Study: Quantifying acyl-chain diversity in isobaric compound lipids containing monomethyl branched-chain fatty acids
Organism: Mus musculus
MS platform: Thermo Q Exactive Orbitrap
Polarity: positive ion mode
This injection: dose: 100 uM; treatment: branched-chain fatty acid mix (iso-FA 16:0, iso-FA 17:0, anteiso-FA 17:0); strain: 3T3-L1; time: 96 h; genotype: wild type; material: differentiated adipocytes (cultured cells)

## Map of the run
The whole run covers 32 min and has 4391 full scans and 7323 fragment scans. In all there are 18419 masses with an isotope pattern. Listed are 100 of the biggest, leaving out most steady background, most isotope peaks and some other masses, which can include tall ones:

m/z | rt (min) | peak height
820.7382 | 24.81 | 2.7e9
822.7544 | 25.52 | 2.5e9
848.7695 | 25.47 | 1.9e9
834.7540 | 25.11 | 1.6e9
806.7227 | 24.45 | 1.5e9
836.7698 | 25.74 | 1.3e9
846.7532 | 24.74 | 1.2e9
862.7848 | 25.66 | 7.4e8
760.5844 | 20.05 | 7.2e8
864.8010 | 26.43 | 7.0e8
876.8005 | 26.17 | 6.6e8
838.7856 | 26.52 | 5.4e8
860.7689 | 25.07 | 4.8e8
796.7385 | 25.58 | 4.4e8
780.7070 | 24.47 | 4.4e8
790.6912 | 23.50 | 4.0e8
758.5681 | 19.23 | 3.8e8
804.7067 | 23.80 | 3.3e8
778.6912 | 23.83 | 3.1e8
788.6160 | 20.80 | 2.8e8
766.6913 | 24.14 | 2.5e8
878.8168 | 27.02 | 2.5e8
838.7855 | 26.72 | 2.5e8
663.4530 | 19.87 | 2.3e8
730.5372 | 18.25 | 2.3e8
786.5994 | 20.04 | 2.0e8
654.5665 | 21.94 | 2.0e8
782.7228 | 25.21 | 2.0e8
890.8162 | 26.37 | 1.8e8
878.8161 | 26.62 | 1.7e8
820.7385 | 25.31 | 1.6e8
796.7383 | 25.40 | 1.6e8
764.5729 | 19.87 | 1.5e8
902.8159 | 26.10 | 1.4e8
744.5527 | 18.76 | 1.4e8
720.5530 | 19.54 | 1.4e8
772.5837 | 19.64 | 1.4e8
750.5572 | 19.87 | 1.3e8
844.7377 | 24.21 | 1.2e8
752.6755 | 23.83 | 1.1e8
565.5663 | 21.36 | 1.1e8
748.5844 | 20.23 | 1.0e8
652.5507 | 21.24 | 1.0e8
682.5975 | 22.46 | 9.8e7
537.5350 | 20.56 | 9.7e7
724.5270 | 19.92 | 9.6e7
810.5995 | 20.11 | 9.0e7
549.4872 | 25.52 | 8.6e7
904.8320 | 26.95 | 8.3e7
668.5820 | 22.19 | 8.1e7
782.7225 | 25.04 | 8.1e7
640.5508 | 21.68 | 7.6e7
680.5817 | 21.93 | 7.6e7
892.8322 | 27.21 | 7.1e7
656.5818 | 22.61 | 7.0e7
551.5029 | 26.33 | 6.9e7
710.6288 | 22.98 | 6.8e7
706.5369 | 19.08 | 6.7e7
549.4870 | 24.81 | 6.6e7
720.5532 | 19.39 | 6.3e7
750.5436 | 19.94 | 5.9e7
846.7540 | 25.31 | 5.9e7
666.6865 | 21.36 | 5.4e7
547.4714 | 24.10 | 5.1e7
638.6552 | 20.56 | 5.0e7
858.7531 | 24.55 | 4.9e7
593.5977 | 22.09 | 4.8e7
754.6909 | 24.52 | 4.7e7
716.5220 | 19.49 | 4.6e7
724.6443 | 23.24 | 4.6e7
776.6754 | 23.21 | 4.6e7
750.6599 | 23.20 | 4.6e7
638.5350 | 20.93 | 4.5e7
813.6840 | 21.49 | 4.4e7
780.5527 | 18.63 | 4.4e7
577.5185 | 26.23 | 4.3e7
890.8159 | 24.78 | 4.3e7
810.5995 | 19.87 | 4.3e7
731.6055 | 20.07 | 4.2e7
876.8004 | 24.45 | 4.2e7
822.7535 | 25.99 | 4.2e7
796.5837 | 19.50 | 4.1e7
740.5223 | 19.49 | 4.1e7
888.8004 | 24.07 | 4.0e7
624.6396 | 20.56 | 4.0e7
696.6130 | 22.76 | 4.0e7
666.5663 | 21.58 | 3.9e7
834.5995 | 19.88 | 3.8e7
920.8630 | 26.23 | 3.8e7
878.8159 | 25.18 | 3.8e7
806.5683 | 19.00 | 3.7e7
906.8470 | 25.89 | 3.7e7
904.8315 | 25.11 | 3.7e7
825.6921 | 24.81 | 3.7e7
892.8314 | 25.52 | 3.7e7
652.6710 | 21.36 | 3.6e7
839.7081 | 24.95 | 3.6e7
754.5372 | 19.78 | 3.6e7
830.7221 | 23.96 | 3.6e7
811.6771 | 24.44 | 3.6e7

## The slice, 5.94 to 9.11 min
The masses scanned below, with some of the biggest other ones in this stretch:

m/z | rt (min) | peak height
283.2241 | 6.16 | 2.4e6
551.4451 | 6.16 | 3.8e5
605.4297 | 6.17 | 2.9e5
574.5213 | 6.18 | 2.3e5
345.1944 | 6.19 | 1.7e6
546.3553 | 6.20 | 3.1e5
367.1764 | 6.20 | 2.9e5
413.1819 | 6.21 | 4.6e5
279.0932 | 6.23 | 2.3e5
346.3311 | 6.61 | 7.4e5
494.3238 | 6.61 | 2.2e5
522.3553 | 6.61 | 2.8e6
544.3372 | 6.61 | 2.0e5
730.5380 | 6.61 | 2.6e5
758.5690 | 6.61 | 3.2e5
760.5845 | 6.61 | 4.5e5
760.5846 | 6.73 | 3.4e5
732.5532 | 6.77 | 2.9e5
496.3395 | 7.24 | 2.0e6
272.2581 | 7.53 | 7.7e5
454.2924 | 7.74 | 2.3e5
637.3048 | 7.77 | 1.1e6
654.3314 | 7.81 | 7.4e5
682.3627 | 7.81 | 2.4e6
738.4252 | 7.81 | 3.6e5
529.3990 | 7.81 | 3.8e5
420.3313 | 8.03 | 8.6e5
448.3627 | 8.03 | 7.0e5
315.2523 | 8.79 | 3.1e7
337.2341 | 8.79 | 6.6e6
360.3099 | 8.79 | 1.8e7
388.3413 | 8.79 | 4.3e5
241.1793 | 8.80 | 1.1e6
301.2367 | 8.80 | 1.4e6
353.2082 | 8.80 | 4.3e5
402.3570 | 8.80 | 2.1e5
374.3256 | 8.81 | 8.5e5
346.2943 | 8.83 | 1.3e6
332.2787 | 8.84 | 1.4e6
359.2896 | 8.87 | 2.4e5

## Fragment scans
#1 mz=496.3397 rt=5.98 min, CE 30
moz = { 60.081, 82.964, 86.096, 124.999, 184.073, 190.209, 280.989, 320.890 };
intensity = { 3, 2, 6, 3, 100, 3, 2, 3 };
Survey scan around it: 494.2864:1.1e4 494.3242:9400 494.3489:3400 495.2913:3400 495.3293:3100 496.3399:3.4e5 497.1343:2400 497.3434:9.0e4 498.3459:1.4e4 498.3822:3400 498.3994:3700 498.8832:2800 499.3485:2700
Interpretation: The ion is C24H51NO7P+.
Fragment ions:
  184.073 = C5H15NO4P+
  86.096 = C5H12N+

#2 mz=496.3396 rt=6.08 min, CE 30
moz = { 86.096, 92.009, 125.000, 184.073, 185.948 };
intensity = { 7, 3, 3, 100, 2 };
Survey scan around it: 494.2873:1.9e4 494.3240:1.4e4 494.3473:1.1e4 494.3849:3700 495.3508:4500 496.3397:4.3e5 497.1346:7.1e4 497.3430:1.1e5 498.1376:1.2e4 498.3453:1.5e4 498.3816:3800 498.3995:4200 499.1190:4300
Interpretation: The ion is C24H51NO7P+.
Fragment ions:
  184.073 = C5H15NO4P+
  86.096 = C5H12N+

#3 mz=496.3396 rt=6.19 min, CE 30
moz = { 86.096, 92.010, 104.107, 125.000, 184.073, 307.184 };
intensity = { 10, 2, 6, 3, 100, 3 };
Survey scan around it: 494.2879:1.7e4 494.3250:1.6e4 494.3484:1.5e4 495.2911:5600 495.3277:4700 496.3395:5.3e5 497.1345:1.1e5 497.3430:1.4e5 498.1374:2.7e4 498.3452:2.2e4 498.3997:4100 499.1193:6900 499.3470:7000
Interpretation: Level 3: LPC 16:0 | C24H50NO7P | [M+H]+. The spectrum gives chain length, not branching or attachment site.
Fragment ions:
  184.073 = C5H15NO4P+
  104.107 = C5H14NO+
  86.096 = C5H12N+

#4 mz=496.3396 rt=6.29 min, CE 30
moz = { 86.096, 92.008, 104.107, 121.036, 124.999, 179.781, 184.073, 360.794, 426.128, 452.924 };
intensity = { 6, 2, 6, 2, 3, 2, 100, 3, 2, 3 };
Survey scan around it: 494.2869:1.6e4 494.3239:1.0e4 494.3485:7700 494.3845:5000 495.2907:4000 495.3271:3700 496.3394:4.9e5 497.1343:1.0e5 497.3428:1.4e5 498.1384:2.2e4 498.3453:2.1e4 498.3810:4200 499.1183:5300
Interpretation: Fragments are those of a lysophosphatidylcholine. Mass fits LPC 16:0, C24H50NO7P, as [M+H]+.
Fragment ions:
  184.073 = C5H15NO4P+
  104.107 = C5H14NO+
  86.096 = C5H12N+

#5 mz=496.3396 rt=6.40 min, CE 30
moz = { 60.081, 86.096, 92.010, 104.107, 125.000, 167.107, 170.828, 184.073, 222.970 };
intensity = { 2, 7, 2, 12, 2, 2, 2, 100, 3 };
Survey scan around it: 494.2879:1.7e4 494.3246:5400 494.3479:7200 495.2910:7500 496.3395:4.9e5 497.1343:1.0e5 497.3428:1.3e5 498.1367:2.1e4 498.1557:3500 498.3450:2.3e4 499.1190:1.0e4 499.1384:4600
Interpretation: [M+H]+ of LPC 16:0, C24H50NO7P (rule-based lipid annotation).
Fragment ions:
  184.073 = C5H15NO4P+
  104.107 = C5H14NO+
  86.096 = C5H12N+

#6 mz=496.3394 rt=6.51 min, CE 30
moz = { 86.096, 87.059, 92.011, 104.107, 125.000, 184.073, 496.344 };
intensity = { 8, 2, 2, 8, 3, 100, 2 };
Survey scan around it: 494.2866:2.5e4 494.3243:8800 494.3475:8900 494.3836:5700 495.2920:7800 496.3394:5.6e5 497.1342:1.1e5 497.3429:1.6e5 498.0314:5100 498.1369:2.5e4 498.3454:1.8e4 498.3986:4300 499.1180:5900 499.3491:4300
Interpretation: [M+H]+ of LPC 16:0, C24H50NO7P (rule-based lipid annotation).
Fragment ions:
  496.344 = precursor
  184.073 = C5H15NO4P+
  104.107 = C5H14NO+
  86.096 = C5H12N+

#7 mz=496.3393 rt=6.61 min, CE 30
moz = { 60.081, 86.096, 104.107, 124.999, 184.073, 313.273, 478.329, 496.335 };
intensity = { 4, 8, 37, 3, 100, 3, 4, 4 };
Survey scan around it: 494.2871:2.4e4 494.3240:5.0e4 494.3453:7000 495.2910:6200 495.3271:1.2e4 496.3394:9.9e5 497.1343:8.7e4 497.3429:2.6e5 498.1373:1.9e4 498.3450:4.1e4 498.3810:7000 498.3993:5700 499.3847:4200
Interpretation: LPC 16:0, C24H50NO7P, [M+H]+; lysophosphatidylcholine by its class-specific fragments.
Fragment ions:
  496.335 = precursor
  478.329 = C24H49NO6P+
  184.073 = C5H15NO4P+
  104.107 = C5H14NO+
  86.096 = C5H12N+
  60.081 = C3H10N+

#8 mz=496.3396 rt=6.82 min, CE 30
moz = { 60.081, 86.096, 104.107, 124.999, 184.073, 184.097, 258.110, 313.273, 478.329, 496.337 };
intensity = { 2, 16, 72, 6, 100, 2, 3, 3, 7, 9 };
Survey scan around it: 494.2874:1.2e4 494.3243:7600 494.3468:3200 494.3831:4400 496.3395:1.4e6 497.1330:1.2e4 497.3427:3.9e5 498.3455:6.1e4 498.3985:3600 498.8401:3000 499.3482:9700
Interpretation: [M+H]+ of LPC 16:0, C24H50NO7P (rule-based lipid annotation).
Fragment ions:
  496.337 = precursor
  478.329 = C24H49NO6P+
  184.073 = C5H15NO4P+
  124.999 = C2H6O4P+
  104.107 = C5H14NO+
  86.096 = C5H12N+

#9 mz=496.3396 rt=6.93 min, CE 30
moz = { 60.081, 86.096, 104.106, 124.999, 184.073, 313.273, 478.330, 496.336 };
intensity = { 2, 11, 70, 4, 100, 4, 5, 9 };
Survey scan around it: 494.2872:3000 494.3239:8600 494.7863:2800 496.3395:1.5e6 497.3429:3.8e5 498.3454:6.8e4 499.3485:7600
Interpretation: Lipid: LPC 16:0 (C24H50NO7P, [M+H]+).
Fragment ions:
  496.336 = precursor
  184.073 = C5H15NO4P+
  124.999 = C2H6O4P+
  104.106 = C5H14NO+
  86.096 = C5H12N+

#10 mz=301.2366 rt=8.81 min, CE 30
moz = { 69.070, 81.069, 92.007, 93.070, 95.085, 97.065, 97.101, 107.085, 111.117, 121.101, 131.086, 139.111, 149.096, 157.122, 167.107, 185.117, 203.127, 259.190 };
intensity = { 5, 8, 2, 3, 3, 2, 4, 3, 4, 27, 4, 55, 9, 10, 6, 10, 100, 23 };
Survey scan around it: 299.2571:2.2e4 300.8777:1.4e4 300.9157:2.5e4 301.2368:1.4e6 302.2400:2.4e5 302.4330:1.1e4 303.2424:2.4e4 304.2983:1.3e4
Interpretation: Ion C17H33O4+, likely [M+H]+ of C17H32O4; structure open.
Fragment ions:
  259.190 = C14H27O4+
  203.127 = C10H19O4+
  185.117 = C10H17O3+
  157.122 = C9H17O2+
  149.096 = C10H13O+
  139.111 = C9H15O+
  121.101 = C9H13+
  81.069 = C6H9+
  69.070 = C5H9+
Chance of each structure for C17H32O4 [M+H]+:
  10-O-butyl 1-O-propyl decanedioate, CCCCOC(=O)CCCCCCCCC(=O)OCCC (23%)
  10-O-(2-methylpropyl) 1-O-propyl decanedioate, CCCOC(=O)CCCCCCCCC(=O)OCC(C)C (3%)
  something else (74%)

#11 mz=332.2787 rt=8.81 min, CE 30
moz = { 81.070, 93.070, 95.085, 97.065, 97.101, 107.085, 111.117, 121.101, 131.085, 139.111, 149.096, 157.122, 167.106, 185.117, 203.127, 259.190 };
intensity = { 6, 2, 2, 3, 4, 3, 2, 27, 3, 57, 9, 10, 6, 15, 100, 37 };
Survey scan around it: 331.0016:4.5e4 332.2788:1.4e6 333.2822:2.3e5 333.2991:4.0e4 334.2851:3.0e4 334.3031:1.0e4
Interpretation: Dibutyl sebacate, CCCCOC(=O)CCCCCCCCC(=O)OCCCC; C18H34O4, [M+NH4]+. No standard was run.
Fragment ions:
  259.190 = C14H27O4+ (piece *OC(=O)CCCCCCCCC(=O)OCCCC)
  203.127 = C10H19O4+
  167.106 = C10H15O2+
  157.122 = C9H17O2+ (piece *CCCCC(=O)OCCCC)
  149.096 = C10H13O+
  139.111 = C9H15O+
  121.101 = C9H13+
  81.070 = C6H9+
Chance of each structure for C18H34O4 [M+NH4]+:
  Dibutyl sebacate, CCCCOC(=O)CCCCCCCCC(=O)OCCCC (93%)
  something else (7%)

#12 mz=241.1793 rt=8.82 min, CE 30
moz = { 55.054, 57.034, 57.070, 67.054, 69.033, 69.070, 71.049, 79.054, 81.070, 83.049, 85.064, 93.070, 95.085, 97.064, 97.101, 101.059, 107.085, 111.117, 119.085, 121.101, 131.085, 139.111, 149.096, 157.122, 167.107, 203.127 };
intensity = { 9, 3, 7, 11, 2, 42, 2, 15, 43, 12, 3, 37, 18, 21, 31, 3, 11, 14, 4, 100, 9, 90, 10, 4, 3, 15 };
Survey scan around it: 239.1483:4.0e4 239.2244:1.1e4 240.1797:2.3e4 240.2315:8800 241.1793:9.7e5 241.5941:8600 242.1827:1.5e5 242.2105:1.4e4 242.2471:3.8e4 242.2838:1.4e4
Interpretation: The ion is C14H25O3+. Likely class: Fatty Acyls.
Fragment ions:
  157.122 = C9H17O2+
  139.111 = C9H15O+
  131.085 = C10H11+
  121.101 = C9H13+
  111.117 = C8H15+
  107.085 = C8H11+
  97.101 = C7H13+
  97.064 = C6H9O+
  95.085 = C7H11+
  93.070 = C7H9+
  83.049 = C5H7O+
  81.070 = C6H9+
  79.054 = C6H7+
  69.070 = C5H9+
  67.054 = C5H7+
  57.070 = C4H9+
  55.054 = C4H7+

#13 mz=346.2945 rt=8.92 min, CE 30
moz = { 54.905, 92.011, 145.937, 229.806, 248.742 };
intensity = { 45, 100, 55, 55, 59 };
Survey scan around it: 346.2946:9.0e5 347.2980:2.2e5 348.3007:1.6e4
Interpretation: Ion formula probably C19H40NO4+. Some main peaks are unassigned, so the spectrum may be mixed.

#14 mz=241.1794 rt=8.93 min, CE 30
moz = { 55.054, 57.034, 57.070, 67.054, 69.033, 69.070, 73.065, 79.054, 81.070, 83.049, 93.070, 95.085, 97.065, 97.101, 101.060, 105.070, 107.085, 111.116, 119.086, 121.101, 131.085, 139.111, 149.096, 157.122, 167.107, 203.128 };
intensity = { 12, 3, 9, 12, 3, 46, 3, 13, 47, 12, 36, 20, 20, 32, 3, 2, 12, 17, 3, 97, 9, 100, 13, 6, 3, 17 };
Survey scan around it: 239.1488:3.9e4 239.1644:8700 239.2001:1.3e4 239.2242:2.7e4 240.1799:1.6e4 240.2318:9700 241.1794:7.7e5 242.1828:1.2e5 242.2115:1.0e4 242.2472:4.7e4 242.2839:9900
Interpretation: The ion is C14H25O3+.
Fragment ions:
  157.122 = C9H17O2+
  139.111 = C9H15O+
  131.085 = C10H11+
  121.101 = C9H13+
  111.116 = C8H15+
  107.085 = C8H11+
  97.101 = C7H13+
  97.065 = C6H9O+
  95.085 = C7H11+
  93.070 = C7H9+
  83.049 = C5H7O+
  81.070 = C6H9+
  79.054 = C6H7+
  69.070 = C5H9+
  67.054 = C5H7+
  57.070 = C4H9+
  55.054 = C4H7+

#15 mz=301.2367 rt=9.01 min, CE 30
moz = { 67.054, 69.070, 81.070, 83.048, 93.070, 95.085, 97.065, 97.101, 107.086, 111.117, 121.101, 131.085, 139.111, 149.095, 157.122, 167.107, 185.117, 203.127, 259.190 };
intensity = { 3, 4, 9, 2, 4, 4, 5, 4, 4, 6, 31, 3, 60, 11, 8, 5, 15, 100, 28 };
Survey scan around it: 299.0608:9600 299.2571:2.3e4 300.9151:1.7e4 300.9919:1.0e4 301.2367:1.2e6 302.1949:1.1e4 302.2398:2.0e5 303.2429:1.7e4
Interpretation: Ion C17H33O4+, likely [M+H]+ of C17H32O4; structure open.
Fragment ions:
  259.190 = C14H27O4+
  203.127 = C10H19O4+
  185.117 = C10H17O3+
  157.122 = C9H17O2+
  149.095 = C10H13O+
  139.111 = C9H15O+
  121.101 = C9H13+
  111.117 = C8H15+
  107.086 = C8H11+
  97.101 = C7H13+
  97.065 = C6H9O+
  93.070 = C7H9+
  81.070 = C6H9+
  69.070 = C5H9+
Chance of each structure for C17H32O4 [M+H]+:
  10-O-butyl 1-O-propyl decanedioate, CCCCOC(=O)CCCCCCCCC(=O)OCCC (23%)
  10-O-(2-methylpropyl) 1-O-propyl decanedioate, CCCOC(=O)CCCCCCCCC(=O)OCC(C)C (3%)
  something else (74%)

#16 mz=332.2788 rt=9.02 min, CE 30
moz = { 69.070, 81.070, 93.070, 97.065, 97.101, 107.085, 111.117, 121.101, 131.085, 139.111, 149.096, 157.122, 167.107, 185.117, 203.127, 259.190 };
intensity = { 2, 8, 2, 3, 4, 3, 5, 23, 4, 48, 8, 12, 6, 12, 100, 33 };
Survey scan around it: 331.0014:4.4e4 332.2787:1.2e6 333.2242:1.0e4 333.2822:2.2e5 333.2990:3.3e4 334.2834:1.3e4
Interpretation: Dibutyl sebacate, CCCCOC(=O)CCCCCCCCC(=O)OCCCC; C18H34O4, [M+NH4]+. No standard was run. Likely class: Fatty Acyls.
Fragment ions:
  259.190 = C14H27O4+ (piece *OC(=O)CCCCCCCCC(=O)OCCCC)
  203.127 = C10H19O4+
  167.107 = C10H15O2+
  157.122 = C9H17O2+ (piece *CCCCC(=O)OCCCC)
  149.096 = C10H13O+
  139.111 = C9H15O+
  131.085 = C10H11+
  121.101 = C9H13+
  111.117 = C8H15+
  97.101 = C7H13+
  81.070 = C6H9+
Chance of each structure for C18H34O4 [M+NH4]+:
  Dibutyl sebacate, CCCCOC(=O)CCCCCCCCC(=O)OCCCC (93%)
  something else (7%)

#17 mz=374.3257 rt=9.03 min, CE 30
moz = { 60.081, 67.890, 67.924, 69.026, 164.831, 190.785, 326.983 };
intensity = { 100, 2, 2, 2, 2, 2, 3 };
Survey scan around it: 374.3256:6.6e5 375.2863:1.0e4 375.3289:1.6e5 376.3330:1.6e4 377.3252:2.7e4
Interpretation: The ion is C21H44NO4+.
Fragment ions:
  60.081 = C3H10N+

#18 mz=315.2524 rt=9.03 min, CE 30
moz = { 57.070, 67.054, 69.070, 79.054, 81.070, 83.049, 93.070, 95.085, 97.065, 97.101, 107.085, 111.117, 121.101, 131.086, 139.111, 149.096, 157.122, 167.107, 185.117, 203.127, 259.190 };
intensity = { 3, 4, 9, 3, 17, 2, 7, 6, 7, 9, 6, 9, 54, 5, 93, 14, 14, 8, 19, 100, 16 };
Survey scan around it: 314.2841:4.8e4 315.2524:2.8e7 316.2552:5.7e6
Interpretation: This mass peaks at the same time as that of scan 11, and the two masses fit one molecule, C18H34O4, as [M+NH4]+ there and [M+H]+ here. Putatively Dibutyl sebacate (C18H34O4, [M+H]+): CCCCOC(=O)CCCCCCCCC(=O)OCCCC.
Fragment ions:
  259.190 = C14H27O4+ (piece *OC(=O)CCCCCCCCC(=O)OCCCC)
  203.127 = C10H19O4+
  185.117 = C10H17O3+
  167.107 = C10H15O2+
  157.122 = C9H17O2+ (piece *CCCCC(=O)OCCCC)
  149.096 = C10H13O+
  139.111 = C9H15O+
  131.086 = C10H11+
  121.101 = C9H13+
  111.117 = C8H15+
  107.085 = C8H11+
  97.101 = C7H13+
  97.065 = C6H9O+
  95.085 = C7H11+
  93.070 = C7H9+
  83.049 = C5H7O+
  81.070 = C6H9+
  79.054 = C6H7+
  69.070 = C5H9+
  67.054 = C5H7+
  57.070 = C4H9+ (piece *CCCC)

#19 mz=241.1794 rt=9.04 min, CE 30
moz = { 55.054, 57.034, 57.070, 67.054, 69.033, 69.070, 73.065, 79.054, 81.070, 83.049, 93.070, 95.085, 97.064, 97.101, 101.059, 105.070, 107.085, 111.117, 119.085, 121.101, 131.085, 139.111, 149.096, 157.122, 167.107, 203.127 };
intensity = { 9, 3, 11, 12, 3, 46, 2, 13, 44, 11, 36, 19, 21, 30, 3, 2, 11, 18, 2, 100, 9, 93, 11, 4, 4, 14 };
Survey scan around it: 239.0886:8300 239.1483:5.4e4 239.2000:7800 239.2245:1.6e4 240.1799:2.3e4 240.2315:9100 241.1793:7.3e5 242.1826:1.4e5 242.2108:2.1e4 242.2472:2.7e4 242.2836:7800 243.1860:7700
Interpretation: The ion is C14H25O3+.
Fragment ions:
  139.111 = C9H15O+
  131.085 = C10H11+
  121.101 = C9H13+
  111.117 = C8H15+
  107.085 = C8H11+
  97.101 = C7H13+
  97.064 = C6H9O+
  95.085 = C7H11+
  93.070 = C7H9+
  83.049 = C5H7O+
  81.070 = C6H9+
  79.054 = C6H7+
  69.070 = C5H9+
  67.054 = C5H7+
  57.070 = C4H9+
  55.054 = C4H7+

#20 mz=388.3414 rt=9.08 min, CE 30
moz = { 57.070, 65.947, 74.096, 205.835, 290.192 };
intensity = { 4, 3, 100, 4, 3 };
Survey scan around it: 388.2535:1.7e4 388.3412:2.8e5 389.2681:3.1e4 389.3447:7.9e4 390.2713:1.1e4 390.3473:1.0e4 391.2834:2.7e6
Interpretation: The ion is C22H46NO4+.
Fragment ions:
  74.096 = C4H12N+
  57.070 = C4H9+

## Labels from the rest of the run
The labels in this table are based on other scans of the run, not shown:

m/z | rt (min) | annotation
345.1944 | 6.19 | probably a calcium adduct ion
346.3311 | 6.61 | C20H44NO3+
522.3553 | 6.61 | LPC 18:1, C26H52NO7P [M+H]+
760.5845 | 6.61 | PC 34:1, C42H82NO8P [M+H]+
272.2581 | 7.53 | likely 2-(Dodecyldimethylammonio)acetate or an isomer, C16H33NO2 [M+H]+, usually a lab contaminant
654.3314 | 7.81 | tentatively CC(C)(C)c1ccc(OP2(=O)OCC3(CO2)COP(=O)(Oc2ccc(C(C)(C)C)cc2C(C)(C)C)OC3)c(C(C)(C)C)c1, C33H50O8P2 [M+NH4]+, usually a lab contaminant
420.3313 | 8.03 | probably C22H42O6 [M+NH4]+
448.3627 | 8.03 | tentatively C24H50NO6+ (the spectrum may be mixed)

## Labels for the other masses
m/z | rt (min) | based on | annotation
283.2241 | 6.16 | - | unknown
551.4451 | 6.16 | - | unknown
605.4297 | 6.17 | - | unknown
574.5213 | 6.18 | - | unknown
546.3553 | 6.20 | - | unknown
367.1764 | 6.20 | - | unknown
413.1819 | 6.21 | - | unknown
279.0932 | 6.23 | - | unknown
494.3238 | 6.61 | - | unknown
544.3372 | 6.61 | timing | probably [M+Na]+ of the molecule that gives 522.3553 (LPC 18:1)
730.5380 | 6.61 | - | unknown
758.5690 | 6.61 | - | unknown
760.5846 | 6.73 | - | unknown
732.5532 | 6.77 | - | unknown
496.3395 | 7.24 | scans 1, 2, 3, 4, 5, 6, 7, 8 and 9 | LPC 16:0, C24H50NO7P [M+H]+
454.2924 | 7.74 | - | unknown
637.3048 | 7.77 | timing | probably [M+H]+ of the molecule that gives 654.3314 (C33H50O8P2), usually a lab contaminant
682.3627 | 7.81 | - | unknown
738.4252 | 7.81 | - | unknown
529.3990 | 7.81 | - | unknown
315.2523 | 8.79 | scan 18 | putatively Dibutyl sebacate, C18H34O4 [M+H]+, usually a lab contaminant
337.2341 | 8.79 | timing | probably [M+Na]+ of the molecule that gives 315.2523 (putatively Dibutyl sebacate), usually a lab contaminant
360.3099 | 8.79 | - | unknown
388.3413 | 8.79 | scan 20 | C22H46NO4+
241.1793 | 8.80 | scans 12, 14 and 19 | C14H25O3+
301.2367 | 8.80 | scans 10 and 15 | probably C17H32O4 [M+H]+
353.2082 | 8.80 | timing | probably [M+K]+ of the molecule that gives 315.2523 (putatively Dibutyl sebacate), usually a lab contaminant
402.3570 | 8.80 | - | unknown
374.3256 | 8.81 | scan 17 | C21H44NO4+
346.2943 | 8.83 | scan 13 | tentatively C19H40NO4+ (the spectrum may be mixed)
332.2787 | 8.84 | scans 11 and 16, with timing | probably [M+NH4]+ of the molecule that gives 315.2523 (putatively Dibutyl sebacate), usually a lab contaminant
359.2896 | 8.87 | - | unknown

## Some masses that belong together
- At 6.61 min, 2 masses probably come from one molecule, LPC 18:1 (C26H52NO7P): 522.3553 [M+H]+ and 544.3372 [M+Na]+.
- At 7.81 min, 2 masses probably come from one molecule, tentatively CC(C)(C)c1ccc(OP2(=O)OCC3(CO2)COP(=O)(Oc2ccc(C(C)(C)C)cc2C(C)(C)C)OC3)c(C(C)(C)C)c1 (C33H50O8P2), usually a lab contaminant: 654.3314 [M+NH4]+ and 637.3048 [M+H]+.
- At 8.79 min, 4 masses probably come from one molecule, putatively Dibutyl sebacate (C18H34O4), usually a lab contaminant: 315.2523 [M+H]+, 337.2341 [M+Na]+, 332.2787 [M+NH4]+ and 353.2082 [M+K]+.